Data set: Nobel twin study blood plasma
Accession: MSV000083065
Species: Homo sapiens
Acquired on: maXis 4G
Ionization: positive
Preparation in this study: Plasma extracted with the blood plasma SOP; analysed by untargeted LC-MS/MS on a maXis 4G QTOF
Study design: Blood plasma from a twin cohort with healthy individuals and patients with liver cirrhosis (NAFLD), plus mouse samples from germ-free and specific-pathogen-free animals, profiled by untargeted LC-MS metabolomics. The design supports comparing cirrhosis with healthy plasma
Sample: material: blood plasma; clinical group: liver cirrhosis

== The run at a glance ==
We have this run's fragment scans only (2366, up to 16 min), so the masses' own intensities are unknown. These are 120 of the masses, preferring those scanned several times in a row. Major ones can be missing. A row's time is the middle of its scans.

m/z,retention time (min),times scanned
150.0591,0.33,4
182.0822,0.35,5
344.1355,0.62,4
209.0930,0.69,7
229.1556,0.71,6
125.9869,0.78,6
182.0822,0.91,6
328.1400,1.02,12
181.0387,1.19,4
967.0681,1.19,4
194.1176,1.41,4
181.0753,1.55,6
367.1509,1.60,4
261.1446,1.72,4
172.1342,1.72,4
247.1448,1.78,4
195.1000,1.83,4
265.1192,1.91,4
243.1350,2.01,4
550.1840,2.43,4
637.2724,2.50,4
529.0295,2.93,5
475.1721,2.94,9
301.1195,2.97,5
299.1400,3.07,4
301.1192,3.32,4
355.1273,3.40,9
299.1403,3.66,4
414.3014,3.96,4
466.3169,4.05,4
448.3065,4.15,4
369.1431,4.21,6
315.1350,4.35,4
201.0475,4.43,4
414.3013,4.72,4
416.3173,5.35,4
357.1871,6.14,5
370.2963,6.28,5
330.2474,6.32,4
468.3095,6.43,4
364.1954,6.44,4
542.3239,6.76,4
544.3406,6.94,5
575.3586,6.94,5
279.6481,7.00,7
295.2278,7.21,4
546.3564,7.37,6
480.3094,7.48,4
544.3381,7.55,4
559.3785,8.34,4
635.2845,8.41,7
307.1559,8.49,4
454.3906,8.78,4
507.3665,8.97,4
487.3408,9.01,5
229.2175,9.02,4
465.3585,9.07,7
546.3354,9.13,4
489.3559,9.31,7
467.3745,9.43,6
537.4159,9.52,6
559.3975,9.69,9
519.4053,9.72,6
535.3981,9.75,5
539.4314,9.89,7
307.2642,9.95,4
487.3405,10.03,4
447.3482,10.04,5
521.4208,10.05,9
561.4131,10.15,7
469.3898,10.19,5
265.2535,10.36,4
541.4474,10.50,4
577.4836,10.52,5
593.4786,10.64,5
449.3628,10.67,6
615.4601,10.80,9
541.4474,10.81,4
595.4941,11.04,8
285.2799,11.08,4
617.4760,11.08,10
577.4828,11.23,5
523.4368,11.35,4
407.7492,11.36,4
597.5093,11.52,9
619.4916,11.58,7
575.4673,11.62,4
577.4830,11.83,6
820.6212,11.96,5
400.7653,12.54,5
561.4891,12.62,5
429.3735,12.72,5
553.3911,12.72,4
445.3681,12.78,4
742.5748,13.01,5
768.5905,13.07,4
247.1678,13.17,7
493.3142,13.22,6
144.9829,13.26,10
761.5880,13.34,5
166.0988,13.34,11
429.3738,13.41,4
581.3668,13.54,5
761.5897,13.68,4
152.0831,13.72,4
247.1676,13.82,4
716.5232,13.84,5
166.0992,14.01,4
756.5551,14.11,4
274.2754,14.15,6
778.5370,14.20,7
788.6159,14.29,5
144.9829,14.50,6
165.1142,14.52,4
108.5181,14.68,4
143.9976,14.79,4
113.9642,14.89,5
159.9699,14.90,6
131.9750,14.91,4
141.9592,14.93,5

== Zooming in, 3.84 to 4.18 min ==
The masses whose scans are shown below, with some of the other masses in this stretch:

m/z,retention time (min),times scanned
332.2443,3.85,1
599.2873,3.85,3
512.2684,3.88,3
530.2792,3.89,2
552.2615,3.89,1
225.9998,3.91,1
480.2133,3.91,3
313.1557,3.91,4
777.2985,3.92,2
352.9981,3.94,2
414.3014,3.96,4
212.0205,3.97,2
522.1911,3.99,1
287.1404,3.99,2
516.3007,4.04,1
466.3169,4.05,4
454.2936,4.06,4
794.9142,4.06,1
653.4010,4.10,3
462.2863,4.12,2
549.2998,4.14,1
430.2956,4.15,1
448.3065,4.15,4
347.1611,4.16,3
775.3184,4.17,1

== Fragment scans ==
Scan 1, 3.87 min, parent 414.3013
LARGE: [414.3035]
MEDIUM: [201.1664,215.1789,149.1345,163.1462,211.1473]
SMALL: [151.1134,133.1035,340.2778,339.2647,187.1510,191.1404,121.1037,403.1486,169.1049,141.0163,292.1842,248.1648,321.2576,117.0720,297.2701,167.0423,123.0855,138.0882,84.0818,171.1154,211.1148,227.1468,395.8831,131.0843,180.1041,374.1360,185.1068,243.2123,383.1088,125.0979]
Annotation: The ion is C26H40NO3+. A better scan would help confirm this.

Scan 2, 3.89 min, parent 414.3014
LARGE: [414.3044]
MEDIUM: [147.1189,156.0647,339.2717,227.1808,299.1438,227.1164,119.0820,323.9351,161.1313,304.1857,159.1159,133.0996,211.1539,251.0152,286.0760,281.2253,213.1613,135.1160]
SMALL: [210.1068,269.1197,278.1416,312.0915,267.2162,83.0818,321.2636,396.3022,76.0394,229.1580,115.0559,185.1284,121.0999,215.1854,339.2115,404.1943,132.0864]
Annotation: Tentative composition C26H40NO3+.

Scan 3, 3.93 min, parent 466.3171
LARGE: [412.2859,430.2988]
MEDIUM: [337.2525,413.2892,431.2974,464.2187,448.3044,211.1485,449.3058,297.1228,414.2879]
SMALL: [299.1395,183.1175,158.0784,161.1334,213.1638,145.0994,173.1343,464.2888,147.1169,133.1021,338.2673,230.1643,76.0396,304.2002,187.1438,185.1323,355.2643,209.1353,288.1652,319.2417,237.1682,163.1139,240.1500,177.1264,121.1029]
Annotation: Level 3: C26H43NO6 | [M+H]+ | glycocholic acid or isomer | CC(CCC(=O)NCC(=O)O)C1CCC2C3C(O)CC4CC(O)CCC4(C)C3CC(O)C12C Could also be glycohyocholic acid (CC(CCC(=O)NCC(=O)O)C1CCC2C3C(O)C(O)C4CC(O)CCC4(C)C3CCC12C). Compound class: Steroids and steroid derivatives.
Annotated peaks:
- 173.1343 C13H17+
- 183.1175 C14H15+
- 185.1323 C14H17+
- 211.1485 C16H19+
- 213.1638 C16H21+
- 319.2417 C24H31+
- 337.2525 C24H33O+
- 412.2859 C26H38NO3+ loss of 3 H2O
- 430.2988 C26H40NO4+ loss of 2 H2O

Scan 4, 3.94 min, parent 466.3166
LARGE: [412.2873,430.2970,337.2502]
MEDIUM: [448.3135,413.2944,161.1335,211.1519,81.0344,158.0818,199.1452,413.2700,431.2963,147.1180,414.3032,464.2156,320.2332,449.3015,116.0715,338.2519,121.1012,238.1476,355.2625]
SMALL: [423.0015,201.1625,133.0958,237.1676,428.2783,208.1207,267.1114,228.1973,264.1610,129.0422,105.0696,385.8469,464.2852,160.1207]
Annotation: The ion is C26H44NO6+. Likely class: Steroids and steroid derivatives.
Annotated peaks:
- 81.0344 C5H5O+
- 105.0696 C8H9+
- 116.0715 C5H10NO2+
- 121.1012 C9H13+
- 147.1180 C11H15+
- 158.0818 C7H12NO3+
- 161.1335 C12H17+
- 228.1973 C13H26NO2+
- 264.1610 C15H22NO3+
- 412.2873 C26H38NO3+ loss of 3 H2O
- 413.2700 C26H37O4+ loss of 2 H2O + NH3
- 430.2970 C26H40NO4+ loss of 2 H2O

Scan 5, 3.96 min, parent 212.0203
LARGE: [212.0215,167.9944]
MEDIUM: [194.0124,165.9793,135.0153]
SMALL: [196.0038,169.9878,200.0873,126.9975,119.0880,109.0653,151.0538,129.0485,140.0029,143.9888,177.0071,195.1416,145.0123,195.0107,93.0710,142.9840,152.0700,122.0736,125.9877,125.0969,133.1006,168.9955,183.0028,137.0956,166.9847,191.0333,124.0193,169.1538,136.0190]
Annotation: Tentatively 2-(1,3-benzothiazol-2-ylsulfanyl)ethanol, OCCSc1nc2ccccc2s1 (C9H9NOS2, [M+H]+). Likely class: Benzothiazoles. A better scan would help confirm this.
Candidates for C9H9NOS2 [M+H]+, with the chance of each:
- 2-(1,3-benzothiazol-2-ylsulfanyl)ethanol, OCCSc1nc2ccccc2s1: 56%
- none of these: 44%
Annotated peaks:
- 93.0710 C7H9+
- 109.0653 C7H9O+
- 135.0153 C7H5NS+•
- 145.0123 C9H5S+
- 165.9793 C7H4NS2+ loss of C2H6O
- 167.9944 C7H6NS2+ loss of C2H4O
- 212.0215 C9H10NOS2+ (precursor)

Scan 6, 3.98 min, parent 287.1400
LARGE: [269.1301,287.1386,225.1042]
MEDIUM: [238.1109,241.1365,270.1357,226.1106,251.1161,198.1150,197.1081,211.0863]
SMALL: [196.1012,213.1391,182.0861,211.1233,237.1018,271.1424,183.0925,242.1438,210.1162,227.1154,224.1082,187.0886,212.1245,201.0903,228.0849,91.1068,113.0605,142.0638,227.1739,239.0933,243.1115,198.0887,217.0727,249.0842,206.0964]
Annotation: The ion is C16H19N2O3+.
Annotated peaks:
- 183.0925 C12H11N2+
- 197.1081 C13H13N2+ loss of C3H6O3
- 198.1150 C13H14N2+•
- 211.1233 C14H15N2+ loss of C2H4O3
- 213.1391 C14H17N2+ loss of C2H2O3
- 225.1042 C14H13N2O+ loss of C2H6O2
- 226.1106 C14H14N2O+•
- 238.1109 C15H14N2O+•
- 269.1301 C16H17N2O2+ loss of H2O
- 287.1386 C16H19N2O3+ (precursor)

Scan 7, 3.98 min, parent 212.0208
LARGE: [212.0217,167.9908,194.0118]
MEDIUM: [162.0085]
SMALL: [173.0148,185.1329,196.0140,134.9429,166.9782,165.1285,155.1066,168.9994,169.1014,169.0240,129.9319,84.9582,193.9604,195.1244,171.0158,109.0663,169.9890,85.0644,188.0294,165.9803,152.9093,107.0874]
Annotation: Tentative composition C9H10NOS2+.

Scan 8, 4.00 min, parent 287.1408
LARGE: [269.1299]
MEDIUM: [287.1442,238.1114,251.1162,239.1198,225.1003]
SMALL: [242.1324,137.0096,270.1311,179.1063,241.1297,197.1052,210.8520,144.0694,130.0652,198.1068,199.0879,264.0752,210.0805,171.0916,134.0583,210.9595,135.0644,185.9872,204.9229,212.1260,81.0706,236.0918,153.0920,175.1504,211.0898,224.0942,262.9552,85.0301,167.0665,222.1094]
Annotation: Tentative composition C16H19N2O3+.
Candidates for C16H18N2O3 [M+H]+, with the chance of each:
- Pilosine, Cn1cncc1CC1COC(=O)C1C(O)c1ccccc1: 25%
- Epiisopiloturine, Cn1cnc(CC2COC(=O)C2C(O)c2ccccc2)c1: 4%
- none of these: 71%
Annotated peaks:
- 81.0706 C6H9+
- 130.0652 C9H8N+
- 153.0920 C9H13O2+
- 171.0916 C11H11N2+
- 199.0879 C12H11N2O+ loss of C4H8O2
- 238.1114 C15H14N2O+•
- 239.1198 C15H15N2O+ loss of CH4O2
- 269.1299 C16H17N2O2+ loss of H2O

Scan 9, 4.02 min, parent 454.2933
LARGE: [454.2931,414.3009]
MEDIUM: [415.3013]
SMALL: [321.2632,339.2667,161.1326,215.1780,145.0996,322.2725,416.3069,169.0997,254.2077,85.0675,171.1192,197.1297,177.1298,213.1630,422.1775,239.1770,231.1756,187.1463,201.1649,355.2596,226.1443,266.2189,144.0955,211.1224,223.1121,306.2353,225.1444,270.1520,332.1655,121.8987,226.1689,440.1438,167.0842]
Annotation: Tentative composition C26H41NNaO4+. Another ion of the same compound would help confirm this.
Annotated peaks:
- 161.1326 C12H17+
- 201.1649 C15H21+
- 223.1121 C16H15O+
- 226.1443 C12H20NO3+
- 231.1756 C16H23O+
- 322.2725 C18H37NNaO2+
- 339.2667 C22H36NaO+
- 454.2931 C26H41NNaO4+ (precursor)

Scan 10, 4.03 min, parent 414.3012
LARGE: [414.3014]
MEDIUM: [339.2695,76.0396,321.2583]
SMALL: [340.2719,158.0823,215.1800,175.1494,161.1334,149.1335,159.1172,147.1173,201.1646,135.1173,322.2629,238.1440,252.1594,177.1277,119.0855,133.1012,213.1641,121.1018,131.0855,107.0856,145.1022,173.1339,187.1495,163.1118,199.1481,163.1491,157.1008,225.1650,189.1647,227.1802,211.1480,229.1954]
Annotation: The ion is C26H40NO3+. Likely class: Steroids and steroid derivatives.
Annotated peaks:
- 76.0396 C2H6NO2+
- 107.0856 C8H11+
- 119.0855 C9H11+
- 121.1018 C9H13+
- 131.0855 C10H11+
- 133.1012 C10H13+
- 135.1173 C10H15+
- 145.1022 C11H13+
- 147.1173 C11H15+
- 149.1335 C11H17+
- 158.0823 C7H12NO3+
- 159.1172 C12H15+
- 161.1334 C12H17+
- 163.1118 C11H15O+
- 163.1491 C12H19+
- 173.1339 C13H17+
- 175.1494 C13H19+
- 177.1277 C12H17O+
- 187.1495 C14H19+
- 189.1647 C14H21+
- 199.1481 C15H19+
- 201.1646 C15H21+
- 211.1480 C16H19+
- 213.1641 C16H21+
- 215.1800 C16H23+
- 225.1650 C17H21+
- 227.1802 C17H23+
- 229.1954 C17H25+
- 238.1440 C13H20NO3+
- 252.1594 C14H22NO3+
- 321.2583 C24H33+ loss of C2H7NO3
- 339.2695 C24H35O+ loss of C2H5NO2
- 414.3014 C26H40NO3+ (precursor)

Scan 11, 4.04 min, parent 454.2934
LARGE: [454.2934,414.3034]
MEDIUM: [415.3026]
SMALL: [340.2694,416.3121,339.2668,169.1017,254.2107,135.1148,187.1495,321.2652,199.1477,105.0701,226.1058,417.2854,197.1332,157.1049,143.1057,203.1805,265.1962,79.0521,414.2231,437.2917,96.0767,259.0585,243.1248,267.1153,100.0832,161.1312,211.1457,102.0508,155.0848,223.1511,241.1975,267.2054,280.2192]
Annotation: Tentative composition C26H41NNaO4+. Another ion of the same compound would help confirm this.
Annotated peaks:
- 105.0701 C8H9+
- 169.1017 C13H13+
- 187.1495 C14H19+
- 197.1332 C15H17+
- 203.1805 C15H23+
- 226.1058 C9H17NNaO4+
- 254.2107 C13H29NNaO2+
- 265.1962 C20H25+
- 339.2668 C22H36NaO+
- 414.3034 C26H40NO3+ loss of HNaO
- 454.2934 C26H41NNaO4+ (precursor)

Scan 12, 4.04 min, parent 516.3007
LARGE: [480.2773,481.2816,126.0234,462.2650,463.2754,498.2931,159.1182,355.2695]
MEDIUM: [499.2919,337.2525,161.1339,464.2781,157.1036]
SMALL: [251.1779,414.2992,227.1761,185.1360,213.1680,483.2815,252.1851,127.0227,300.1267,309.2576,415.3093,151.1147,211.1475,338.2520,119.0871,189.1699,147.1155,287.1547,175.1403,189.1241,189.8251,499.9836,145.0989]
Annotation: taurohyocholic acid, CC(CCC(=O)NCCS(=O)(=O)O)C1CCC2C3C(O)C(O)C4CC(O)CCC4(C)C3CCC12C or a close isomer (C26H45NO7S, [M+H]+). Likely class: Steroids and steroid derivatives.
Candidates for C26H45NO7S [M+H]+, with the chance of each:
- taurohyocholic acid, CC(CCC(=O)NCCS(=O)(=O)O)C1CCC2C3C(O)C(O)C4CC(O)CCC4(C)C3CCC12C: 27%
- CC(CCC(=O)NCCS(=O)(=O)O)C1CCC2C3CC(O)C4CC(O)CCC4(C)C3CC(O)C12C: 7%
- CC(CCC(=O)NCCS(=O)(=O)O)C1CCC2C3(O)CCC4CC(O)CCC4(C)C3CC(O)C12C: 5%
- none of these: 61%
Annotated peaks:
- 119.0871 C9H11+
- 126.0234 C2H8NO3S+
- 127.0227 C6H7OS+
- 159.1182 C12H15+
- 161.1339 C12H17+
- 185.1360 C11H21S+
- 213.1680 C13H25S+
- 300.1267 C14H22NO4S+
- 309.2576 C23H33+
- 337.2525 C24H33O+
- 338.2520 C20H36NOS+
- 355.2695 C21H39O2S+
- 415.3093 C23H43O6+
- 463.2754 C23H43O7S+ loss of C3H3N
- 480.2773 C26H42NO5S+ loss of 2 H2O
- 498.2931 C26H44NO6S+ loss of H2O

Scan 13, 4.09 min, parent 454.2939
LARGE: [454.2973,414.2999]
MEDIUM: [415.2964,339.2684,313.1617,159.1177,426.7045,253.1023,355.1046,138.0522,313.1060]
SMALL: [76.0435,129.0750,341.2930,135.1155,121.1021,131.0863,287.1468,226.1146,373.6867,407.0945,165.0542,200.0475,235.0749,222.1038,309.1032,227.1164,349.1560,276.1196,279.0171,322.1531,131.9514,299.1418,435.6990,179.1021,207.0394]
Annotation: The ion is C26H41NNaO4+. Another ion of the same compound would help confirm this.

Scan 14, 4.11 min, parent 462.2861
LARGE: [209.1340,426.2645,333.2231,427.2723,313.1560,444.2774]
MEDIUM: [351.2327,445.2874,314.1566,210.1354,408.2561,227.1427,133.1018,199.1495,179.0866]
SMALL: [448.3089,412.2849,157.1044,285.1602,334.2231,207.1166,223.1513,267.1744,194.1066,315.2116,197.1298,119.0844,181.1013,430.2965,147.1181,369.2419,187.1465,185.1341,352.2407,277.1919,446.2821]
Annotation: The ion is C26H40NO6+. Likely class: Steroids and steroid derivatives.
Annotated peaks:
- 133.1018 C10H13+
- 147.1181 C11H15+
- 179.0866 C14H11+
- 181.1013 C14H13+
- 185.1341 C14H17+
- 199.1495 C15H19+
- 207.1166 C16H15+
- 209.1340 C16H17+
- 267.1744 C19H23O+
- 315.2116 C24H27+
- 333.2231 C24H29O+
- 334.2231 C16H32NO6+
- 351.2327 C24H31O2+
- 369.2419 C24H33O3+ loss of C2H7NO3
- 408.2561 C26H34NO3+ loss of 3 H2O
- 426.2645 C26H36NO4+ loss of 2 H2O
- 427.2723 C26H37NO4+•
- 444.2774 C26H38NO5+ loss of H2O

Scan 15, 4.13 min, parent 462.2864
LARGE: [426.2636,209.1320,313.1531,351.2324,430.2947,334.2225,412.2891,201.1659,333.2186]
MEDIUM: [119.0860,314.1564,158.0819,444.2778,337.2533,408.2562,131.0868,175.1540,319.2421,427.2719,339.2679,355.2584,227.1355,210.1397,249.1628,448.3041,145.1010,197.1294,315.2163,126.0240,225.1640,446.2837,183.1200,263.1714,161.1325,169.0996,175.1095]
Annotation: The ion is C26H40NO6+. Likely class: Steroids and steroid derivatives.
Annotated peaks:
- 119.0860 C9H11+
- 131.0868 C10H11+
- 145.1010 C11H13+
- 158.0819 C7H12NO3+
- 161.1325 C12H17+
- 201.1659 C15H21+
- 225.1640 C17H21+
- 313.1531 C15H23NO6+•
- 315.2163 C17H31O5+
- 319.2421 C24H31+
- 334.2225 C16H32NO6+
- 337.2533 C24H33O+
- 339.2679 C24H35O+
- 351.2324 C24H31O2+
- 408.2562 C26H34NO3+ loss of 3 H2O
- 426.2636 C26H36NO4+ loss of 2 H2O
- 427.2719 C26H37NO4+•
- 444.2778 C26H38NO5+ loss of H2O

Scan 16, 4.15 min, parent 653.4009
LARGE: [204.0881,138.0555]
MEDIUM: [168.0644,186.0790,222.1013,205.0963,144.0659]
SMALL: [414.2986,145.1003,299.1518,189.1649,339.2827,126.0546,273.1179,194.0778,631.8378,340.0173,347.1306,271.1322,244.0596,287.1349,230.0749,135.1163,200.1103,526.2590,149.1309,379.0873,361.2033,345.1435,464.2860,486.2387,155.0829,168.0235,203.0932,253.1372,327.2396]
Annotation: Tentative composition C34H57N2O10+.
Candidates for C34H56N2O10 [M+H]+, with the chance of each:
- CC(=O)NC1C(OC2CCC3(C)C(CCC4C3CC(O)C3(C)C(C(C)CCC(=O)NCC(=O)O)CCC43)C2)OC(CO)C(O)C1O: 21%
- CC(=O)NC1C(OC2CCC3(C)C(C2)CC(O)C2C3CCC3(C)C(C(C)CCC(=O)NCC(=O)O)CCC23)OC(CO)C(O)C1O: 19%
- CC(=O)NC1C(OC2CC3CC(O)CCC3(C)C3CCC4(C)C(C(C)CCC(=O)NCC(=O)O)CCC4C23)OC(CO)C(O)C1O: 15%
- none of these: 45%
Annotated peaks:
- 126.0546 C6H8NO2+
- 138.0555 C7H8NO2+
- 144.0659 C6H10NO3+
- 155.0829 C7H11N2O2+
- 186.0790 C11H10N2O+•
- 189.1649 C14H21+
- 203.0932 C9H15O5+
- 204.0881 C8H14NO5+
- 222.1013 C11H14N2O3+•
- 273.1179 C9H21O9+
- 287.1349 C10H23O9+
- 299.1518 C15H23O6+
- 339.2827 C23H35N2+
- 347.1306 C22H19O4+
- 361.2033 C21H29O5+
- 464.2860 C22H42NO9+
- 486.2387 C23H36NO10+

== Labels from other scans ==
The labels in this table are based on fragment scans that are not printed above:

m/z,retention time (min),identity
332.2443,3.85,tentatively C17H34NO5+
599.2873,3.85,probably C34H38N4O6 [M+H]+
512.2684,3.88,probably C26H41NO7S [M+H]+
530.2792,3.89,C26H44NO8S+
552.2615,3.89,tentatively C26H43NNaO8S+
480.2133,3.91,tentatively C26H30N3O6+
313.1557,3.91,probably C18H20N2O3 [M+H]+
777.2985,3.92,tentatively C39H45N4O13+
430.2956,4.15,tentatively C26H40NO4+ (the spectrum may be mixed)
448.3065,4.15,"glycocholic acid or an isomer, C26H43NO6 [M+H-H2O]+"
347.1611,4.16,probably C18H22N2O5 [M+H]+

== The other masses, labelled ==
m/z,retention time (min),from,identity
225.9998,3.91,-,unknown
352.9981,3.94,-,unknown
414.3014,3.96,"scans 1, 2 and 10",probably C26H40NO3+
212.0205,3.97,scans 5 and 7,"tentatively 2-(1,3-benzothiazol-2-ylsulfanyl)ethanol, C9H9NOS2 [M+H]+, usually a lab contaminant"
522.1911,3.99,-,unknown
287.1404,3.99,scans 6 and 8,C16H19N2O3+
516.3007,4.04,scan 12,"taurohyocholic acid or an isomer, C26H45NO7S [M+H]+"
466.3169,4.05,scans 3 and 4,"tentatively glycocholic acid or an isomer, C26H43NO6 [M+H]+"
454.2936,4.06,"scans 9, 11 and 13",tentatively C26H41NNaO4+
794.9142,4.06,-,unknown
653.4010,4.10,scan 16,tentatively C34H57N2O10+
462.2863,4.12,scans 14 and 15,C26H40NO6+
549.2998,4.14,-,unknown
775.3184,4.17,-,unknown